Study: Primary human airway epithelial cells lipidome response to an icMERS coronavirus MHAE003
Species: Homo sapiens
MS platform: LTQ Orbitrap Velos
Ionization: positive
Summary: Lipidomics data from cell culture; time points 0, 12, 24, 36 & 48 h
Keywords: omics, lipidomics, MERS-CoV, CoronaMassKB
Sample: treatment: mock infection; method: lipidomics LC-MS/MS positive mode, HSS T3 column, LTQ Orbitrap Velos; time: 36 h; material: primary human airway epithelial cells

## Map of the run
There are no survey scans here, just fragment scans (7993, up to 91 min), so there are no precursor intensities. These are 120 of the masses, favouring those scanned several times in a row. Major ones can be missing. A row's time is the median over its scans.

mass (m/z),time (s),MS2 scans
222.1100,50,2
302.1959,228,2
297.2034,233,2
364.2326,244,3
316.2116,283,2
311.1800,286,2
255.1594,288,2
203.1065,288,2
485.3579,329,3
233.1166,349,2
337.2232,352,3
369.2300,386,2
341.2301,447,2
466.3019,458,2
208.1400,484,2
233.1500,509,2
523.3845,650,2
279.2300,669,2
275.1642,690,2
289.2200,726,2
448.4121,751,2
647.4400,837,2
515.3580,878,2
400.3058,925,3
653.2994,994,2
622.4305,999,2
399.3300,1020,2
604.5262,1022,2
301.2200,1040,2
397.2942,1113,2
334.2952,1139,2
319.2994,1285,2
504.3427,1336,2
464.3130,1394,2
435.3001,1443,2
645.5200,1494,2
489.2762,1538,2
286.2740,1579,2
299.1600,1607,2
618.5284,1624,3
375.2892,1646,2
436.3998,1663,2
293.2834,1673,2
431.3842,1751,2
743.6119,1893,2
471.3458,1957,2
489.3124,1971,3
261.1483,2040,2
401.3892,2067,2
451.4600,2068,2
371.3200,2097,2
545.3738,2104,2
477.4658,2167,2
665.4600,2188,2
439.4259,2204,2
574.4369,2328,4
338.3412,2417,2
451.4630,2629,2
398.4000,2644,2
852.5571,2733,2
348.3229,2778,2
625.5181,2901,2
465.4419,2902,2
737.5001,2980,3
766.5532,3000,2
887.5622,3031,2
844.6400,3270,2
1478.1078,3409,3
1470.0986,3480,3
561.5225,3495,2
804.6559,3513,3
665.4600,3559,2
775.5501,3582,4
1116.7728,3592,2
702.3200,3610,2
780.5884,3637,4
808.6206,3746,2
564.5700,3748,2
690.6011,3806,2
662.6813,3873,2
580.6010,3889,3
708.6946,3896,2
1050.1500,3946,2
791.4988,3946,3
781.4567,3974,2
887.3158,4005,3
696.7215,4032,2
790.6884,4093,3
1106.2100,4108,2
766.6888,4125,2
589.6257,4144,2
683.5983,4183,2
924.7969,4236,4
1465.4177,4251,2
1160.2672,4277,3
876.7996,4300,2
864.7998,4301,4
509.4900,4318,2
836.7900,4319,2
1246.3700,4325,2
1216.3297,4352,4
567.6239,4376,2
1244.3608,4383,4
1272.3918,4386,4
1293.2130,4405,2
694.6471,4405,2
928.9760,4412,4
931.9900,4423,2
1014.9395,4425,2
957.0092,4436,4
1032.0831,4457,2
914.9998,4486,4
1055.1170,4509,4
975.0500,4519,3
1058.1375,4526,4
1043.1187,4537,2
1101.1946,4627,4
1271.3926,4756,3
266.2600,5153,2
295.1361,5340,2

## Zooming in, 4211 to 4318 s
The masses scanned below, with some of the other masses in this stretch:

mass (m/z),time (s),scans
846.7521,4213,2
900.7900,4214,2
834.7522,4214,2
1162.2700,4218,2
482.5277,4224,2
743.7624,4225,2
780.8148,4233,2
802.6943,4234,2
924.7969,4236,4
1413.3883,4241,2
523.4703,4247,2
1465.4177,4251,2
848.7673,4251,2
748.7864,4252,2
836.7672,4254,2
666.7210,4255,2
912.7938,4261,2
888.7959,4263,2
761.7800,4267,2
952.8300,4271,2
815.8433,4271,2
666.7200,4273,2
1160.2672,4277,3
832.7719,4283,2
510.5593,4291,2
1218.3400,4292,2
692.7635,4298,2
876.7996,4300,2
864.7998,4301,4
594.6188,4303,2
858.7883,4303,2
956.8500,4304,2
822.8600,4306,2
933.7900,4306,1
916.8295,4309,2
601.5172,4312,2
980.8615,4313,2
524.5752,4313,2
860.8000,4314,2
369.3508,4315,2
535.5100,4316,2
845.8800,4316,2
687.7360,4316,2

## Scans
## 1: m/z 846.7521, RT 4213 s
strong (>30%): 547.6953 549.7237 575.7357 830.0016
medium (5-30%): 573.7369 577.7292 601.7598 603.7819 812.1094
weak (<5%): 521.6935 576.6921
Tentative composition C53H100NO6+.

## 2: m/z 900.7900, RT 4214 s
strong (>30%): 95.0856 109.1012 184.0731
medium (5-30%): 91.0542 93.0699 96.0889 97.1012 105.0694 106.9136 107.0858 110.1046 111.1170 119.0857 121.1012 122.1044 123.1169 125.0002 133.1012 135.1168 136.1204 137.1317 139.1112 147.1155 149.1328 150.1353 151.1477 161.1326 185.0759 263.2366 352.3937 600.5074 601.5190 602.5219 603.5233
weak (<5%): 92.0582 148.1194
Low-mass fragments fit 161.1326 C12H17+, 151.1477 C11H19+, 149.1328 C11H17+, 135.1168 C10H15+, 133.1012 C10H13+, 123.1169 C9H15+, 121.1012 C9H13+, 119.0857 C9H11+, 111.1170 C8H15+, 109.1012 C8H13+, 107.0858 C8H11+, 97.1012 C7H13+, 95.0856 C7H11+, 93.0699 C7H9+, 91.0542 C7H7+. Formula: undetermined. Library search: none.

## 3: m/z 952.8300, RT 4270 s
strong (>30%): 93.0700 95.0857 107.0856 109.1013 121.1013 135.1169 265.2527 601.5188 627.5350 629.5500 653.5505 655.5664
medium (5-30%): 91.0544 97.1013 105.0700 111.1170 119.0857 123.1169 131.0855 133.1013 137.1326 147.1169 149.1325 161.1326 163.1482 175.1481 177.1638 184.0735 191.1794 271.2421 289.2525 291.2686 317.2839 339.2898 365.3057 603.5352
[M+NH4]+ of TG 58:6, C61H106O6 (rule-based lipid annotation).
Peak formulas, by exact mass: 91.0544: C7H7+; 93.0700: C7H9+; 95.0857: C7H11+; 97.1013: C7H13+; 105.0700: C8H9+; 107.0856: C8H11+; 109.1013: C8H13+; 111.1170: C8H15+; 119.0857: C9H11+; 121.1013: C9H13+; 123.1169: C9H15+; 131.0855: C10H11+; 133.1013: C10H13+; 135.1169: C10H15+; 137.1326: C10H17+; 147.1169: C11H15+; 149.1325: C11H17+; 161.1326: C12H17+; 163.1482: C12H19+; 175.1481: C13H19+; 177.1638: C13H21+; 191.1794: C14H23+; 265.2527: C18H33O+; 271.2421: C20H31+; 289.2525: C20H33O+; 291.2686: C20H35O+; 317.2839: C22H37O+; 339.2898: C21H39O3+; 365.3057: C23H41O3+; 601.5188: C39H69O4+; 603.5352: C39H71O4+; 627.5350: C41H71O4+; 629.5500: C41H73O4+; 653.5505: C43H73O4+; 655.5664: C43H75O4+

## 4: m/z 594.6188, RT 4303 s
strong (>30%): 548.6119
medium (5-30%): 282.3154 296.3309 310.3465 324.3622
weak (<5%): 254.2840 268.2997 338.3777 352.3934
Tentative composition C39H80NO2+.
Peak formulas, by exact mass: 282.3154: C19H40N+; 296.3309: C20H42N+; 310.3465: C21H44N+; 324.3622: C22H46N+; 338.3777: C23H48N+; 352.3934: C24H50N+; 548.6119: C38H78N+

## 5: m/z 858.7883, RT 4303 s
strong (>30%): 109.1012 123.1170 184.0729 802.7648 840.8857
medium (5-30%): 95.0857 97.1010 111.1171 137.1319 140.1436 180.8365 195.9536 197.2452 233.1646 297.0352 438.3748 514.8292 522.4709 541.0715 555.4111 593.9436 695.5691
Low-mass fragments fit 140.1436 C9H18N+, 123.1170 C9H15+, 111.1171 C8H15+, 109.1012 C8H13+, 97.1010 C7H13+, 95.0857 C7H11+. Formula: undetermined. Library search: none.

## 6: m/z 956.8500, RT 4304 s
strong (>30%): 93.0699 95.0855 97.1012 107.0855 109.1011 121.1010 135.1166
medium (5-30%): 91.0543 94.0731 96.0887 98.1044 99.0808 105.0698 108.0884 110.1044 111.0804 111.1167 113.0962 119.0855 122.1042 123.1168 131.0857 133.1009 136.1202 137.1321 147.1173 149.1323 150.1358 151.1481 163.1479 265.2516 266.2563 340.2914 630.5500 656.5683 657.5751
Tentative composition C61H112NO6+. What was isolated is the M+2 isotope of that ion.

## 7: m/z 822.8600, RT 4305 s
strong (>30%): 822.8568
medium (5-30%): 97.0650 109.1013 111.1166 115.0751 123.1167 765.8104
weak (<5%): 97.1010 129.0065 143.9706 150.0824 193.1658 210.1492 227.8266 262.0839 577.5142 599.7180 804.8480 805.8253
Losses from the precursor: H2O to 804.8480. Low-mass fragments fit 123.1167 C9H15+, 111.1166 C8H15+, 109.1013 C8H13+, 97.1010 C7H13+. Formula: undetermined. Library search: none.

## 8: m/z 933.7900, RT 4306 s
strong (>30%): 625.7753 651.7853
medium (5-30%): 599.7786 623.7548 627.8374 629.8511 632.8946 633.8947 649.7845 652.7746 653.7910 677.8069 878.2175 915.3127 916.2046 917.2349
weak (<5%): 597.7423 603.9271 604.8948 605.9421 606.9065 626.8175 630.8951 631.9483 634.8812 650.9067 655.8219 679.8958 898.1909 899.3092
Tentative composition C59H106NaO6+. This ion alone may not settle the call.

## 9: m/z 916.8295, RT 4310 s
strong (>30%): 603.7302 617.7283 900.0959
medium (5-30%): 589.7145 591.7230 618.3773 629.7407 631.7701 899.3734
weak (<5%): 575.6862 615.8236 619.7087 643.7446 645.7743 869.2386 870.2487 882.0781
Tentative composition C58H110NO6+. A better scan would help confirm this.

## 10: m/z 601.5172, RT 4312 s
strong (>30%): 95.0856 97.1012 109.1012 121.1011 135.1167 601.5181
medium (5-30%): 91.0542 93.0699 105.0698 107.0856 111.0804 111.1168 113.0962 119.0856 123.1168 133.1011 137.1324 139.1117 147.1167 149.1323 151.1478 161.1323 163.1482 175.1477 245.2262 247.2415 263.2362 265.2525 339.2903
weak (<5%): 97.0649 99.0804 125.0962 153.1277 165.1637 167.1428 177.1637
C39H69O4+; most likely C39H70O5 as [M+H-H2O]+. No structure assigned.
Peak formulas, by exact mass: 91.0542: C7H7+; 93.0699: C7H9+; 95.0856: C7H11+; 97.0649: C6H9O+; 97.1012: C7H13+; 105.0698: C8H9+; 107.0856: C8H11+; 109.1012: C8H13+; 111.0804: C7H11O+; 111.1168: C8H15+; 113.0962: C7H13O+; 119.0856: C9H11+; 121.1011: C9H13+; 123.1168: C9H15+; 133.1011: C10H13+; 135.1167: C10H15+; 137.1324: C10H17+; 139.1117: C9H15O+; 147.1167: C11H15+; 149.1323: C11H17+; 151.1478: C11H19+; 153.1277: C10H17O+; 161.1323: C12H17+; 163.1482: C12H19+; 165.1637: C12H21+; 175.1477: C13H19+; 177.1637: C13H21+; 245.2262: C18H29+; 247.2415: C18H31+; 263.2362: C18H31O+; 265.2525: C18H33O+; 339.2903: C21H39O3+; 601.5181: C39H69O4+ (precursor)

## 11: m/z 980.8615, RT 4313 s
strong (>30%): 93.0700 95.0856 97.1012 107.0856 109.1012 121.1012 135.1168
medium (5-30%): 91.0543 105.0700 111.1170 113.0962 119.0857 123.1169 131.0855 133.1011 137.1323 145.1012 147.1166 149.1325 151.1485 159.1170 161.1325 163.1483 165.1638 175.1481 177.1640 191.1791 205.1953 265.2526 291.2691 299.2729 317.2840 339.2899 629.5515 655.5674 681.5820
Tentative composition C63H114NO6+.
Peak formulas, by exact mass: 91.0543: C7H7+; 93.0700: C7H9+; 95.0856: C7H11+; 97.1012: C7H13+; 105.0700: C8H9+; 107.0856: C8H11+; 109.1012: C8H13+; 111.1170: C8H15+; 113.0962: C7H13O+; 119.0857: C9H11+; 121.1012: C9H13+; 123.1169: C9H15+; 131.0855: C10H11+; 133.1011: C10H13+; 135.1168: C10H15+; 137.1323: C10H17+; 145.1012: C11H13+; 147.1166: C11H15+; 149.1325: C11H17+; 151.1485: C11H19+; 159.1170: C12H15+; 161.1325: C12H17+; 163.1483: C12H19+; 165.1638: C12H21+; 175.1481: C13H19+; 177.1640: C13H21+; 191.1791: C14H23+; 205.1953: C15H25+; 265.2526: C18H33O+; 291.2691: C20H35O+; 299.2729: C22H35+; 317.2840: C22H37O+; 339.2899: C21H39O3+; 629.5515: C41H73O4+; 655.5674: C43H75O4+; 681.5820: C45H77O4+

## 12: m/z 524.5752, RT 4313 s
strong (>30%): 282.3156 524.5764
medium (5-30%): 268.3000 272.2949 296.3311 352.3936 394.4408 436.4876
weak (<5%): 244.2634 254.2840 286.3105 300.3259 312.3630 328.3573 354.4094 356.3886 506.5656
C35H74NO+; most likely C35H74NO as [M]+. No structure assigned.
Peak formulas, by exact mass: 268.3000: C18H38N+; 272.2949: C17H38NO+; 282.3156: C19H40N+; 296.3311: C20H42N+; 352.3936: C24H50N+; 394.4408: C27H56N+; 436.4876: C30H62N+; 506.5656: C35H72N+; 524.5764: C35H74NO+ (precursor)

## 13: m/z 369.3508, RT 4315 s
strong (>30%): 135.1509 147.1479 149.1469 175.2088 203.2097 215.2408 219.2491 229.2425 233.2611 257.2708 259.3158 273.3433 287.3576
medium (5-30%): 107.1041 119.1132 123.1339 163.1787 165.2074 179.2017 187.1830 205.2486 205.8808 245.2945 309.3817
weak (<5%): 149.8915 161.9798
The ion is C27H45+. A better scan would help confirm this. Much of the strong signal is not assigned to this ion.

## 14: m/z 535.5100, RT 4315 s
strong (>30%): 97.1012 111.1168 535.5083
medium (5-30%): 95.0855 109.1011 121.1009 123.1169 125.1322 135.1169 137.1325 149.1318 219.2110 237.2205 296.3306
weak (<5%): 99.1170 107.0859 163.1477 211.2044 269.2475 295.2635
Tentative composition C35H67O3+.
Peak formulas, by exact mass: 95.0855: C7H11+; 97.1012: C7H13+; 99.1170: C7H15+; 107.0859: C8H11+; 109.1011: C8H13+; 111.1168: C8H15+; 121.1009: C9H13+; 123.1169: C9H15+; 125.1322: C9H17+; 135.1169: C10H15+; 137.1325: C10H17+; 149.1318: C11H17+; 163.1477: C12H19+; 211.2044: C14H27O+; 219.2110: C16H27+; 237.2205: C16H29O+; 269.2475: C17H33O2+; 295.2635: C19H35O2+; 535.5083: C35H67O3+ (precursor)

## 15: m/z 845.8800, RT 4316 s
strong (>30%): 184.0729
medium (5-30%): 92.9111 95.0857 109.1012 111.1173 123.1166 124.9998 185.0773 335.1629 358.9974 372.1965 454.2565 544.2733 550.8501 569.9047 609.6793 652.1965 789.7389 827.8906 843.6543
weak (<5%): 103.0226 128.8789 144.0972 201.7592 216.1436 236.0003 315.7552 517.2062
Low-mass fragments fit 123.1166 C9H15+, 111.1173 C8H15+, 109.1012 C8H13+, 95.0857 C7H11+. Formula: undetermined. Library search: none.

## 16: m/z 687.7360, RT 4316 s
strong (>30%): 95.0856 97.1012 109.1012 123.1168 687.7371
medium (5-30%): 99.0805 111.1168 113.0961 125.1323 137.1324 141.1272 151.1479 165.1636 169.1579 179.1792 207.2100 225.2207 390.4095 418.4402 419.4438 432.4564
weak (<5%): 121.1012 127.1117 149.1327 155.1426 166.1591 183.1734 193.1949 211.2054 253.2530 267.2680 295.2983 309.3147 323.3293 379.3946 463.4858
Ranked ion formulas (unconfirmed): C48H95O+ 0.61. The first would be C48H94O as [M+H]+. Assuming C48H95O+: assigned product ions: 463.4858 C32H63O+, 379.3946 C26H51O+, 323.3293 C22H43O+, 309.3147 C21H41O+, 295.2983 C20H39O+, 267.2680 C18H35O+, 253.2530 C17H33O+, 225.2207 C15H29O+, 211.2054 C14H27O+, 207.2100 C15H27+, 193.1949 C14H25+, 183.1734 C12H23O+, 179.1792 C13H23+, 169.1579 C11H21O+, 165.1636 C12H21+, 155.1426 C10H19O+, 151.1479 C11H19+, 149.1327 C11H17+, 141.1272 C9H17O+, 137.1324 C10H17+, 127.1117 C8H15O+, 125.1323 C9H17+, 123.1168 C9H15+, 121.1012 C9H13+, 113.0961 C7H13O+, 111.1168 C8H15+, 109.1012 C8H13+, 99.0805 C6H11O+, 97.1012 C7H13+, 95.0856 C7H11+. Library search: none.

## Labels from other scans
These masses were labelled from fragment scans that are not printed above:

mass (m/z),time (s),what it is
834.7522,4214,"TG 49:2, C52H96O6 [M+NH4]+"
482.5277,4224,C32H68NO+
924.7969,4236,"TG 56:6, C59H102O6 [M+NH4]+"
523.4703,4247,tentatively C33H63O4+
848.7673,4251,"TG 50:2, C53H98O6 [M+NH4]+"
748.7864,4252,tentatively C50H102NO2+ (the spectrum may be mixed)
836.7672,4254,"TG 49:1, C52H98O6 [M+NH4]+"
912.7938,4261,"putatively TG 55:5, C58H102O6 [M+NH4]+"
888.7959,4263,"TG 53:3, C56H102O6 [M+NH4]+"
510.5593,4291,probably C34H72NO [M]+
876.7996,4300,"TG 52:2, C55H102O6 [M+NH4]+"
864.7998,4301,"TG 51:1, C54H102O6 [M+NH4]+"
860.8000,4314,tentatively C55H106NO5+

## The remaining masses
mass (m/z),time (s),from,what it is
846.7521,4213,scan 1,tentatively C53H100NO6+
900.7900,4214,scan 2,unassigned
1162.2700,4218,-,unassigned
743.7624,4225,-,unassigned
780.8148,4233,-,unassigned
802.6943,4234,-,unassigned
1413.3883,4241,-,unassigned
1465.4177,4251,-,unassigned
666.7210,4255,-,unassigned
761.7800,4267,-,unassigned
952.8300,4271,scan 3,"TG 58:6, C61H106O6 [M+NH4]+"
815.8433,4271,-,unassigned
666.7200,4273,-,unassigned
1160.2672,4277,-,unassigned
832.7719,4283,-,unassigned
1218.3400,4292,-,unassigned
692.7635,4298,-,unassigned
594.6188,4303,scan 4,tentatively C39H80NO2+
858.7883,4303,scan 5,unassigned
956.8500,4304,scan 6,perhaps an isotope peak of C61H112NO6+
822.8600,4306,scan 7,unassigned
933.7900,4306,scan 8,tentatively C59H106NaO6+
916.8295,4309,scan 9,tentatively C58H110NO6+
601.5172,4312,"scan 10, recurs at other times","probably C39H70O5 [M+H-H2O]+ (perhaps background, or a peak's tail)"
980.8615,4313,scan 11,tentatively C63H114NO6+
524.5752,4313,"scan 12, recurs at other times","probably C35H74NO [M]+ (perhaps background, or a peak's tail)"
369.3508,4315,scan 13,probably C27H45+ (the spectrum may be mixed)
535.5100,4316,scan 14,tentatively C35H67O3+
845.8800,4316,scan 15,unassigned
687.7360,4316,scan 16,unassigned